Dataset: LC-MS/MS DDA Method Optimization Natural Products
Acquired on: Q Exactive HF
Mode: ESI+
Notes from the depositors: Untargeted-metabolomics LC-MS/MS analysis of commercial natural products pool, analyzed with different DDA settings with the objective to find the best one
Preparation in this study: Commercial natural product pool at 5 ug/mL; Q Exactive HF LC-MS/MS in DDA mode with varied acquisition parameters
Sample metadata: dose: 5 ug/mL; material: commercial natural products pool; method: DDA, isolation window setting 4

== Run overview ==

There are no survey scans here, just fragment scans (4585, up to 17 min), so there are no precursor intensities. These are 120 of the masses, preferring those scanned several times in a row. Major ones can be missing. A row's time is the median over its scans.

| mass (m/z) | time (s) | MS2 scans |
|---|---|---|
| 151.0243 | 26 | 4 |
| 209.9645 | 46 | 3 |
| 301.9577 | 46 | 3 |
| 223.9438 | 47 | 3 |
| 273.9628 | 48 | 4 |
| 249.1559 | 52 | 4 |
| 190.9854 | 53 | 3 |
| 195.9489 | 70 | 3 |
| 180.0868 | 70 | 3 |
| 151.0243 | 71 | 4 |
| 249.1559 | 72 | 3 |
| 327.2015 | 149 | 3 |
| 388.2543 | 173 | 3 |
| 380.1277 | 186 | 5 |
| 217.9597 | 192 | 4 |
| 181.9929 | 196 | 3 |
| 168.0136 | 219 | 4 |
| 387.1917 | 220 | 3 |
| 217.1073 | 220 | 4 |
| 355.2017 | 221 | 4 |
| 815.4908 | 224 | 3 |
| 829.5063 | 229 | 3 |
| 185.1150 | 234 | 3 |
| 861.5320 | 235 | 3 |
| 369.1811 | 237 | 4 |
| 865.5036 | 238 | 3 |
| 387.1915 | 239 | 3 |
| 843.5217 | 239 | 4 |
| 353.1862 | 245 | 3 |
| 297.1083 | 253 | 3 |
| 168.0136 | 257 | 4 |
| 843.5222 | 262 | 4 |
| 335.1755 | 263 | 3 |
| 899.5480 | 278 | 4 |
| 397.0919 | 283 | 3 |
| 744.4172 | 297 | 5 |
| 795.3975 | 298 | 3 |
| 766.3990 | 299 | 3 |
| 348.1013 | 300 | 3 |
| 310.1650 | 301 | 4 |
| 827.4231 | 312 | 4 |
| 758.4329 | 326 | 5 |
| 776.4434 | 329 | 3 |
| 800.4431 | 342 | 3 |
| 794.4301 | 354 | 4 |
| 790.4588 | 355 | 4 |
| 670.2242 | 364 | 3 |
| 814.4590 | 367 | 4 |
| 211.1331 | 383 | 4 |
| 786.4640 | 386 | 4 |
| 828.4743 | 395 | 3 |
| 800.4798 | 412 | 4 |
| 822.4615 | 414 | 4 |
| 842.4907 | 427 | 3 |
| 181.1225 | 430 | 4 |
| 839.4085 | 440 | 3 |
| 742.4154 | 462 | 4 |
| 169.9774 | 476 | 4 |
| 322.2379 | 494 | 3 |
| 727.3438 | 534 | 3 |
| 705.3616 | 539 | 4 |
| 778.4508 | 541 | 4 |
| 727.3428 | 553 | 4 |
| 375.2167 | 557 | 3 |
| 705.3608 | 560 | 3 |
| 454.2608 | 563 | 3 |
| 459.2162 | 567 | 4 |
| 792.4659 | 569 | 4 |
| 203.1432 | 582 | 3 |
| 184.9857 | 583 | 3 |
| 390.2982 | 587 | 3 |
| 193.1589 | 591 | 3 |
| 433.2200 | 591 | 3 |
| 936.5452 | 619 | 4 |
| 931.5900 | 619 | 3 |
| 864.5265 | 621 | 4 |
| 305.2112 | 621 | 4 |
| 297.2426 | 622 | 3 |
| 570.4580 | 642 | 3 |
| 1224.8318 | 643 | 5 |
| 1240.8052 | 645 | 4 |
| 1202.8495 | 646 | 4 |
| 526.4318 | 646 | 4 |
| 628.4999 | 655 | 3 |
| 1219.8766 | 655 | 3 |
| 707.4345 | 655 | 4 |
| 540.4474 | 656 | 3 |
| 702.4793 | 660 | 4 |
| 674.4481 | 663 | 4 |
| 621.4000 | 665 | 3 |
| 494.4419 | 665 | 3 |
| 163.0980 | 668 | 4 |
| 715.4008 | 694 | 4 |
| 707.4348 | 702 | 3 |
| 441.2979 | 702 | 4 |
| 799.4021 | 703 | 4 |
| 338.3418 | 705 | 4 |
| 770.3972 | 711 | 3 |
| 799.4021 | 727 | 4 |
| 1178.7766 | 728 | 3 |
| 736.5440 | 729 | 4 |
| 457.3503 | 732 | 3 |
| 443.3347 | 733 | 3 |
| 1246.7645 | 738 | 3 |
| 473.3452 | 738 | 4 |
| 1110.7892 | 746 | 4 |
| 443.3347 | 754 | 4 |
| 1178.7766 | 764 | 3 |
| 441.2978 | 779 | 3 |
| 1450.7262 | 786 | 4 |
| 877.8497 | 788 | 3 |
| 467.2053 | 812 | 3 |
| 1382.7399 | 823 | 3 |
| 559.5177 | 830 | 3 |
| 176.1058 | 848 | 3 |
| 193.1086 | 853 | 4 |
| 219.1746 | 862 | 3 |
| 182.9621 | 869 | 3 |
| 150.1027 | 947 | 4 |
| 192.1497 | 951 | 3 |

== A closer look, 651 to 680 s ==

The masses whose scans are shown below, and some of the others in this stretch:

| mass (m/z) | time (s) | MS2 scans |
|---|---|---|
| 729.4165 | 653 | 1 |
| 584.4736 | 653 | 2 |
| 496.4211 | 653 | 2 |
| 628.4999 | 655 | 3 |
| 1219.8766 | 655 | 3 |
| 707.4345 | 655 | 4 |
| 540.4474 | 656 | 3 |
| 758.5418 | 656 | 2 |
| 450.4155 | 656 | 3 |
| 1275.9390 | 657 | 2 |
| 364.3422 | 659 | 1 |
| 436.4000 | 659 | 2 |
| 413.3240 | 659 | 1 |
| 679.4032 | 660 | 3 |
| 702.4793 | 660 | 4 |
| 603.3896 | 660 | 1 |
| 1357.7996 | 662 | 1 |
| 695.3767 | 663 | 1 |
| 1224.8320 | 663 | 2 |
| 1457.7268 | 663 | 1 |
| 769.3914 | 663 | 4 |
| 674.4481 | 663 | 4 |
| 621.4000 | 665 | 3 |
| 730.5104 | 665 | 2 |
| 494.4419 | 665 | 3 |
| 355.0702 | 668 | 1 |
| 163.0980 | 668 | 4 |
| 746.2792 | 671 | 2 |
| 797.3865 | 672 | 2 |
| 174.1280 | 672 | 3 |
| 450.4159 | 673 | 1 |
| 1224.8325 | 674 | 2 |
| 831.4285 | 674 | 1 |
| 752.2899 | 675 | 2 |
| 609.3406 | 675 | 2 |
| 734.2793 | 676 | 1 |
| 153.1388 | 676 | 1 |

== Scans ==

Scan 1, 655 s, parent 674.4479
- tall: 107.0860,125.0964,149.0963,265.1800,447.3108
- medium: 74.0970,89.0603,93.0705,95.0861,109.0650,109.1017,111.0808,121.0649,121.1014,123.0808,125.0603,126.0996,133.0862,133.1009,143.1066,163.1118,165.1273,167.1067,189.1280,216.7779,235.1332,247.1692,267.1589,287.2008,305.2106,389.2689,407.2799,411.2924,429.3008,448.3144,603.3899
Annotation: The ion is C35H64NO11+.
Peak assignments: m/z 89.0603 C4H9O2+ | m/z 93.0705 C7H9+ | m/z 95.0861 C7H11+ | m/z 107.0860 C8H11+ | m/z 109.0650 C7H9O+ | m/z 109.1017 C8H13+ | m/z 111.0808 C7H11O+ | m/z 121.0649 C8H9O+ | m/z 121.1014 C9H13+ | m/z 123.0808 C8H11O+ | m/z 125.0603 C7H9O2+ | m/z 125.0964 C8H13O+ | m/z 133.0862 C6H13O3+ | m/z 133.1009 C10H13+ | m/z 143.1066 C8H15O2+ | m/z 149.0963 C10H13O+ | m/z 163.1118 C11H15O+ | m/z 165.1273 C11H17O+ | m/z 167.1067 C10H15O2+ | m/z 189.1280 C13H17O+ | m/z 235.1332 C14H19O3+ | m/z 247.1692 C16H23O2+ | m/z 265.1800 C16H25O3+ | m/z 267.1589 C15H23O4+ | m/z 287.2008 C19H27O2+ | m/z 305.2106 C19H29O3+ | m/z 407.2799 C24H39O5+ | m/z 603.3899 C35H55O8+

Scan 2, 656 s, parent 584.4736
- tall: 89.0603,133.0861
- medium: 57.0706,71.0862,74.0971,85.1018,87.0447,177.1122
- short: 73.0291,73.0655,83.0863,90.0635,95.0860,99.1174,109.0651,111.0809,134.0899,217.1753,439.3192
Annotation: The ion is C30H66NO9+.
Peak assignments: m/z 57.0706 C4H9+ | m/z 71.0862 C5H11+ | m/z 73.0655 C4H9O+ | m/z 85.1018 C6H13+ | m/z 87.0447 C4H7O2+ | m/z 89.0603 C4H9O2+ | m/z 133.0861 C6H13O3+ | m/z 177.1122 C8H17O4+

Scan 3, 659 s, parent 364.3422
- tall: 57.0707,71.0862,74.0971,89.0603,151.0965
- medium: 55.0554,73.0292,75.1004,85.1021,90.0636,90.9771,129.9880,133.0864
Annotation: Best ion formula, uncertain: C20H46NO4+.
Peak assignments: m/z 57.0707 C4H9+ | m/z 71.0862 C5H11+ | m/z 73.0292 C3H5O2+ | m/z 85.1021 C6H13+ | m/z 151.0965 C6H15O4+

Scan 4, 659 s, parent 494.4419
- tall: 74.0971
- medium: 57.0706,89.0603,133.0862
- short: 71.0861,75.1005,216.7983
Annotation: Best ion formula, uncertain: C27H60NO6+.
Peak assignments: m/z 57.0706 C4H9+

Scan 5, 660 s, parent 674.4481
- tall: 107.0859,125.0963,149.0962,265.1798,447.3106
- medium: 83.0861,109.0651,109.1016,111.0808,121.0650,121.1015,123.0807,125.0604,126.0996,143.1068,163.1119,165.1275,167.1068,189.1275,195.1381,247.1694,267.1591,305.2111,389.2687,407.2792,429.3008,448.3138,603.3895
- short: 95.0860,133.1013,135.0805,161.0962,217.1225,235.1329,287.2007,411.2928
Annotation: [M+NH4]+ of C35H60O11; a weak lead is Monensin B, COC(C(C)C(=O)O)C(C)C1OC2(CCC(C)(C3CCC(C)(C4OC(C5OC(O)(CO)C(C)CC5C)CC4C)O3)O2)CC(O)C1C or something close to it.
Chance of each structure for C35H60O11 [M+NH4]+: Monensin B, COC(C(C)C(=O)O)C(C)C1OC2(CCC(C)(C3CCC(C)(C4OC(C5OC(O)(CO)C(C)CC5C)CC4C)O3)O2)CC(O)C1C 42% | CCC1(C2OC(C3OC(O)(CO)C(C)CC3C)CC2C)CCC(C2(C)CCC3(CC(O)C(C)C(C(C)C(O)C(C)C(=O)O)O3)O2)O1 5% | not listed 53%
Peak assignments: m/z 83.0861 C6H11+ | m/z 95.0860 C7H11+ | m/z 107.0859 C8H11+ | m/z 109.0651 C7H9O+ | m/z 109.1016 C8H13+ | m/z 111.0808 C7H11O+ | m/z 121.0650 C8H9O+ | m/z 121.1015 C9H13+ | m/z 123.0807 C8H11O+ | m/z 125.0604 C7H9O2+ | m/z 125.0963 C8H13O+ | m/z 133.1013 C10H13+ | m/z 135.0805 C9H11O+ | m/z 143.1068 C8H15O2+ | m/z 149.0962 C10H13O+ | m/z 161.0962 C11H13O+ | m/z 163.1119 C11H15O+ | m/z 165.1275 C11H17O+ | m/z 167.1068 C10H15O2+ | m/z 189.1275 C13H17O+ | m/z 195.1381 C12H19O2+ | m/z 217.1225 C14H17O2+ | m/z 235.1329 C14H19O3+ | m/z 247.1694 C16H23O2+ | m/z 265.1798 C16H25O3+ | m/z 267.1591 C15H23O4+ | m/z 287.2007 C19H27O2+ | m/z 305.2111 C19H29O3+ | m/z 407.2792 C24H39O5+ | m/z 603.3895 C35H55O8+

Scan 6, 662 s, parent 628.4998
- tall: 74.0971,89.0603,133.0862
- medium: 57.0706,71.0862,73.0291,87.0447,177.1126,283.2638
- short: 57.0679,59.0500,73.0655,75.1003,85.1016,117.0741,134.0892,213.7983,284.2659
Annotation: Best ion formula, uncertain: C32H70NO10+. Class: Organooxygen compounds.
Peak assignments: m/z 57.0706 C4H9+ | m/z 59.0500 C3H7O+ | m/z 71.0862 C5H11+ | m/z 73.0291 C3H5O2+ | m/z 87.0447 C4H7O2+ | m/z 89.0603 C4H9O2+ | m/z 133.0862 C6H13O3+ | m/z 177.1126 C8H17O4+ | m/z 283.2638 C18H35O2+

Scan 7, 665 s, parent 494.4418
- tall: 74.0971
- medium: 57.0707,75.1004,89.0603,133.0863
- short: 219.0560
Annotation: Best ion formula, uncertain: C27H60NO6+.
Peak assignments: m/z 57.0707 C4H9+

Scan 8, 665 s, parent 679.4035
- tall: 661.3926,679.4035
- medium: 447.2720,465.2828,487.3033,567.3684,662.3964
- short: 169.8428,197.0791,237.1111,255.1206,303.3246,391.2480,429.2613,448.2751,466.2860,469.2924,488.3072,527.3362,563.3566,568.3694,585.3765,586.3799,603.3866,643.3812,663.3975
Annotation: [M+Na]+ of C35H60O11; a weak lead is Monensin B, COC(C(C)C(=O)O)C(C)C1OC2(CCC(C)(C3CCC(C)(C4OC(C5OC(O)(CO)C(C)CC5C)CC4C)O3)O2)CC(O)C1C or something close to it.
Chance of each structure for C35H60O11 [M+Na]+: Monensin B, COC(C(C)C(=O)O)C(C)C1OC2(CCC(C)(C3CCC(C)(C4OC(C5OC(O)(CO)C(C)CC5C)CC4C)O3)O2)CC(O)C1C 43% | not listed 57%
Peak assignments: m/z 197.0791 C8H14NaO4+ | m/z 429.2613 C24H38NaO5+ | m/z 447.2720 C24H40NaO6+ | m/z 465.2828 C24H42NaO7+ | m/z 469.2924 C27H42NaO5+ | m/z 487.3033 C27H44NaO6+ | m/z 585.3765 C33H54NaO7+ loss of C2H6O4 | m/z 661.3926 C35H58NaO10+ loss of H2O | m/z 679.4035 C35H60NaO11+ precursor

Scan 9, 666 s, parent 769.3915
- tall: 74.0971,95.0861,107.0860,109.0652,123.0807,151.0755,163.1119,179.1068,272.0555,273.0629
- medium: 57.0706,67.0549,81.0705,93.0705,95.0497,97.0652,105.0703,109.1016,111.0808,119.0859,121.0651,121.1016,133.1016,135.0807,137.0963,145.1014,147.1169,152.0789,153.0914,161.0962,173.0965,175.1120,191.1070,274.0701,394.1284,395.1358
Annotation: C41H57N2O12+; most likely C41H56N2O12 as [M+H]+. No structure assigned.
Chance of each structure for C41H56N2O12 [M+H]+: CCN(CC)C(=O)COc1cc2c(O)c3c(O)c(C)c4c(c13)C(=O)C(C)(OC=CC(OC)C(C)C(O)C(C)C(O)C(C)C(O)C(C)C=CC=C(C)C(=O)N2)O4 29% | CCCNCc1c2c(O)c3c(O)c(C)c4c(c3c1O)C(=O)C(C)(OC=CC(OC)C(C)C(OC(C)=O)C(C)C(O)C(C)C(O)C(C)C=CC=C(C)C(=O)N2)O4 7% | not listed 64%
Peak assignments: m/z 57.0706 C4H9+ | m/z 67.0549 C5H7+ | m/z 74.0971 C4H12N+ | m/z 81.0705 C6H9+ | m/z 93.0705 C7H9+ | m/z 95.0497 C6H7O+ | m/z 95.0861 C7H11+ | m/z 97.0652 C6H9O+ | m/z 105.0703 C8H9+ | m/z 107.0860 C8H11+ | m/z 109.0652 C7H9O+ | m/z 109.1016 C8H13+ | m/z 111.0808 C7H11O+ | m/z 119.0859 C9H11+ | m/z 121.0651 C8H9O+ | m/z 121.1016 C9H13+ | m/z 123.0807 C8H11O+ | m/z 133.1016 C10H13+ | m/z 135.0807 C9H11O+ | m/z 137.0963 C9H13O+ | m/z 145.1014 C11H13+ | m/z 147.1169 C11H15+ | m/z 151.0755 C9H11O2+ | m/z 153.0914 C9H13O2+ | m/z 161.0962 C11H13O+ | m/z 163.1119 C11H15O+ | m/z 173.0965 C12H13O+ | m/z 175.1120 C12H15O+ | m/z 179.1068 C11H15O2+ | m/z 191.1070 C12H15O2+ | m/z 272.0555 C14H10NO5+ | m/z 273.0629 C14H11NO5+• | m/z 394.1284 C22H20NO6+

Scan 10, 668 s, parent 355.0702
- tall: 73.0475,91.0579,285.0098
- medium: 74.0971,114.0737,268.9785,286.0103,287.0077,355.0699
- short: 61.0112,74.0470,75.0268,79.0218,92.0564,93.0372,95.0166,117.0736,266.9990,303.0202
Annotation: Likely siloxane background ion.

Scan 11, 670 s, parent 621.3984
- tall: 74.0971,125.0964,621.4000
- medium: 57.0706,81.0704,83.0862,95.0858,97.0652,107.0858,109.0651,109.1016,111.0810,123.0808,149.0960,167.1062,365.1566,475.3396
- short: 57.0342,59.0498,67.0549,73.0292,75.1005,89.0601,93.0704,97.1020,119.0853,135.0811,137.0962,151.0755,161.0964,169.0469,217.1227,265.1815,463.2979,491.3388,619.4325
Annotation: Appears at about the same time as scan 5, and the two masses fit one molecule, C35H60O11, as [M+NH4]+ there and [M+H-2H2O]+ here. The ion is then C35H57O9+.
Peak assignments: m/z 57.0706 C4H9+ | m/z 59.0498 C3H7O+ | m/z 67.0549 C5H7+ | m/z 73.0292 C3H5O2+ | m/z 81.0704 C6H9+ | m/z 83.0862 C6H11+ | m/z 95.0858 C7H11+ | m/z 97.0652 C6H9O+ | m/z 107.0858 C8H11+ | m/z 109.0651 C7H9O+ | m/z 109.1016 C8H13+ | m/z 111.0810 C7H11O+ | m/z 123.0808 C8H11O+ | m/z 125.0964 C8H13O+ | m/z 135.0811 C9H11O+ | m/z 137.0962 C9H13O+ | m/z 149.0960 C10H13O+ | m/z 151.0755 C9H11O2+ | m/z 161.0964 C11H13O+ | m/z 167.1062 C10H15O2+ | m/z 217.1227 C14H17O2+ | m/z 491.3388 C29H47O6+ | m/z 621.4000 C35H57O9+ precursor

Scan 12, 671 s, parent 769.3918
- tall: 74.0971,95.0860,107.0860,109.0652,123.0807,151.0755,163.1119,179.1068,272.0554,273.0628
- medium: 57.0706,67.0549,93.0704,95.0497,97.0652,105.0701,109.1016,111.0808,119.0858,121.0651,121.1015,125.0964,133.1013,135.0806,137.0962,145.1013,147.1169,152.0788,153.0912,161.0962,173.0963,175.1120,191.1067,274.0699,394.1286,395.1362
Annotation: C41H57N2O12+; most likely C41H56N2O12 as [M+H]+. No structure assigned.
Chance of each structure for C41H56N2O12 [M+H]+: CCN(CC)C(=O)COc1cc2c(O)c3c(O)c(C)c4c(c13)C(=O)C(C)(OC=CC(OC)C(C)C(O)C(C)C(O)C(C)C(O)C(C)C=CC=C(C)C(=O)N2)O4 29% | CCCNCc1c2c(O)c3c(O)c(C)c4c(c3c1O)C(=O)C(C)(OC=CC(OC)C(C)C(OC(C)=O)C(C)C(O)C(C)C(O)C(C)C=CC=C(C)C(=O)N2)O4 7% | not listed 64%
Peak assignments: m/z 57.0706 C4H9+ | m/z 67.0549 C5H7+ | m/z 74.0971 C4H12N+ | m/z 93.0704 C7H9+ | m/z 95.0497 C6H7O+ | m/z 95.0860 C7H11+ | m/z 97.0652 C6H9O+ | m/z 105.0701 C8H9+ | m/z 107.0860 C8H11+ | m/z 109.0652 C7H9O+ | m/z 109.1016 C8H13+ | m/z 111.0808 C7H11O+ | m/z 119.0858 C9H11+ | m/z 121.0651 C8H9O+ | m/z 121.1015 C9H13+ | m/z 123.0807 C8H11O+ | m/z 125.0964 C8H13O+ | m/z 133.1013 C10H13+ | m/z 135.0806 C9H11O+ | m/z 137.0962 C9H13O+ | m/z 145.1013 C11H13+ | m/z 147.1169 C11H15+ | m/z 151.0755 C9H11O2+ | m/z 153.0912 C9H13O2+ | m/z 161.0962 C11H13O+ | m/z 163.1119 C11H15O+ | m/z 173.0963 C12H13O+ | m/z 175.1120 C12H15O+ | m/z 179.1068 C11H15O2+ | m/z 191.1067 C12H15O2+ | m/z 272.0554 C14H10NO5+ | m/z 273.0628 C14H11NO5+• | m/z 394.1286 C22H20NO6+

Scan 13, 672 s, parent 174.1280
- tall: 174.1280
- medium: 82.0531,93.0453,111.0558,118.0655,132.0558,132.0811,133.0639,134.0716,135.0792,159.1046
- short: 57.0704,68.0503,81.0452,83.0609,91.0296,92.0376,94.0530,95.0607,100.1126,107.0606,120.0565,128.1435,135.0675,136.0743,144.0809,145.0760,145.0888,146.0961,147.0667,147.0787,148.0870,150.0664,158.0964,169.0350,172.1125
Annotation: The ion is C12H16N+. This scan alone may not settle the call.

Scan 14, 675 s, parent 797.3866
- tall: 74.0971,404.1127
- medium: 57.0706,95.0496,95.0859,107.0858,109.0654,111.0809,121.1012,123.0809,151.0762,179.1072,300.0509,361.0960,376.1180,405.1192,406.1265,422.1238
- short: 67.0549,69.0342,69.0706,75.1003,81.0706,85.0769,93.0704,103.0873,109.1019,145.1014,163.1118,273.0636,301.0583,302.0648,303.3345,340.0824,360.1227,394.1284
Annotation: Best ion formula, uncertain: C42H57N2O13+. This scan alone may not settle the call.
Peak assignments: m/z 57.0706 C4H9+ | m/z 74.0971 C4H12N+ | m/z 81.0706 C6H9+ | m/z 93.0704 C7H9+ | m/z 95.0496 C6H7O+ | m/z 95.0859 C7H11+ | m/z 103.0873 C4H11N2O+ | m/z 107.0858 C8H11+ | m/z 109.0654 C7H9O+ | m/z 109.1019 C8H13+ | m/z 111.0809 C7H11O+ | m/z 121.1012 C9H13+ | m/z 123.0809 C8H11O+ | m/z 145.1014 C11H13+ | m/z 151.0762 C9H11O2+ | m/z 163.1118 C11H15O+ | m/z 179.1072 C11H15O2+ | m/z 300.0509 C15H10NO6+ | m/z 340.0824 C18H14NO6+ | m/z 376.1180 C22H18NO5+ | m/z 394.1284 C22H20NO6+ | m/z 404.1127 C23H18NO6+ | m/z 405.1192 C20H21O9+ | m/z 422.1238 C23H20NO7+

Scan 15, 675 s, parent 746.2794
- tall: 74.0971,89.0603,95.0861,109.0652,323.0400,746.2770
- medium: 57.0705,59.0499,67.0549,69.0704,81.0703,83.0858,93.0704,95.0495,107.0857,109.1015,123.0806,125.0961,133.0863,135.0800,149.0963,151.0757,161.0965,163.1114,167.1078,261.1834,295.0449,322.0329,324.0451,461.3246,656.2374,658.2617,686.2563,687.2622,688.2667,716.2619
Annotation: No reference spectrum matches. Formula: undetermined. By mass alone: 151.0757 C9H11O2+, 149.0963 C10H13O+, 133.0863 C6H13O3+, 125.0961 C8H13O+, 123.0806 C8H11O+, 109.1015 C8H13+, 109.0652 C7H9O+, 107.0857 C8H11+, 95.0861 C7H11+, 95.0495 C6H7O+, 93.0704 C7H9+, 89.0603 C4H9O2+, 83.0858 C6H11+, 81.0703 C6H9+, 69.0704 C5H9+. Often a marker: 133.0863 (polyethylene glycol unit), 89.0603 (polyethylene glycol unit); isomers are possible.

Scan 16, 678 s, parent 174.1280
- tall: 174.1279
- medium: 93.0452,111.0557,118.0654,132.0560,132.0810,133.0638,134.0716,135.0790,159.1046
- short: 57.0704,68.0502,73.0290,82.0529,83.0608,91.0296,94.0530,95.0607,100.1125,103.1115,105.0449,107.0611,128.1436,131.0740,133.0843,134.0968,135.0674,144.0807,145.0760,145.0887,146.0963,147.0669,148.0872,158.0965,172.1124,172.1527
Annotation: The ion is C12H16N+. This scan alone may not settle the call.

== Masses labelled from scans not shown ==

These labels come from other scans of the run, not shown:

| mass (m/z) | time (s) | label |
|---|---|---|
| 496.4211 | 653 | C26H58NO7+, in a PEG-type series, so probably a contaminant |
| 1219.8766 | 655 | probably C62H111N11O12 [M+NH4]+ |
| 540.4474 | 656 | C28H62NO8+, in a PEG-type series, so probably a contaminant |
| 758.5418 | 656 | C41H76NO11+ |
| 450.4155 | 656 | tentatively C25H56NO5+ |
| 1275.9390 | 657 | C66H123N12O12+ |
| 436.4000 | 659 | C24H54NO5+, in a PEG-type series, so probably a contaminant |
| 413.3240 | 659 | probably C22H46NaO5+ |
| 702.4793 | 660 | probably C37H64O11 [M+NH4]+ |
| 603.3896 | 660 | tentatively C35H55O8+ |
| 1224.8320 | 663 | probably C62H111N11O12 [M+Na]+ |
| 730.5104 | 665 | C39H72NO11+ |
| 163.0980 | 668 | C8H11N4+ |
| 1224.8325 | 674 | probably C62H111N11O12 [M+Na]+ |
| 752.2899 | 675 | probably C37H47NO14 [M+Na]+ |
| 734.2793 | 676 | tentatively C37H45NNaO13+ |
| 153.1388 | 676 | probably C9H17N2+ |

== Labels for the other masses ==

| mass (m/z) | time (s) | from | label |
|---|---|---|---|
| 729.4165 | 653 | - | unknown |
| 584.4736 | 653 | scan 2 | C30H66NO9+, in a PEG-type series, so probably a contaminant |
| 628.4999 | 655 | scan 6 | tentatively C32H70NO10+, in a PEG-type series, so probably a contaminant |
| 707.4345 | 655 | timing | probably [M+Na]+ of the molecule that gives 702.4793 (C37H64O11) |
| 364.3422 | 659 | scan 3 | tentatively C20H46NO4+ |
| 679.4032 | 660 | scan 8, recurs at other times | tentatively Monensin B or an isomer, C35H60O11 [M+Na]+ (perhaps background, or a peak's tail) |
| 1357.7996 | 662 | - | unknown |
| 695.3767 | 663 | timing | probably [M+K]+ of the molecule that gives 674.4481 (tentatively Monensin B or an isomer) |
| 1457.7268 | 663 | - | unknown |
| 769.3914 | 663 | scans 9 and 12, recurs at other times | probably C41H56N2O12 [M+H]+ (perhaps background, or a peak's tail) |
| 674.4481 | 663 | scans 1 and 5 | tentatively Monensin B or an isomer, C35H60O11 [M+NH4]+ |
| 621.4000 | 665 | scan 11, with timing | probably [M+H-2H2O]+ of the molecule that gives 674.4481 (tentatively Monensin B or an isomer) |
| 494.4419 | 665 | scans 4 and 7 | tentatively C27H60NO6+ |
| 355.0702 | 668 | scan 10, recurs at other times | probably a siloxane background ion (perhaps background, or a peak's tail) |
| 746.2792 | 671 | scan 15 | unknown |
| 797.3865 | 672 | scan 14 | tentatively C42H57N2O13+ |
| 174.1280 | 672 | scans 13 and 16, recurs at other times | probably C12H16N+ (perhaps background, or a peak's tail) |
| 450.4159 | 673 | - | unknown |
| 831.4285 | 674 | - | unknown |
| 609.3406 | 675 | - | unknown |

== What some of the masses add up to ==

- At 660 s, 2 masses probably come from one molecule, C37H64O11: 702.4793 [M+NH4]+ and 707.4345 [M+Na]+.
- At 663 s, 3 masses probably come from one molecule, tentatively Monensin B or an isomer (C35H60O11): 674.4481 [M+NH4]+, 695.3767 [M+K]+ and 621.4000 [M+H-2H2O]+.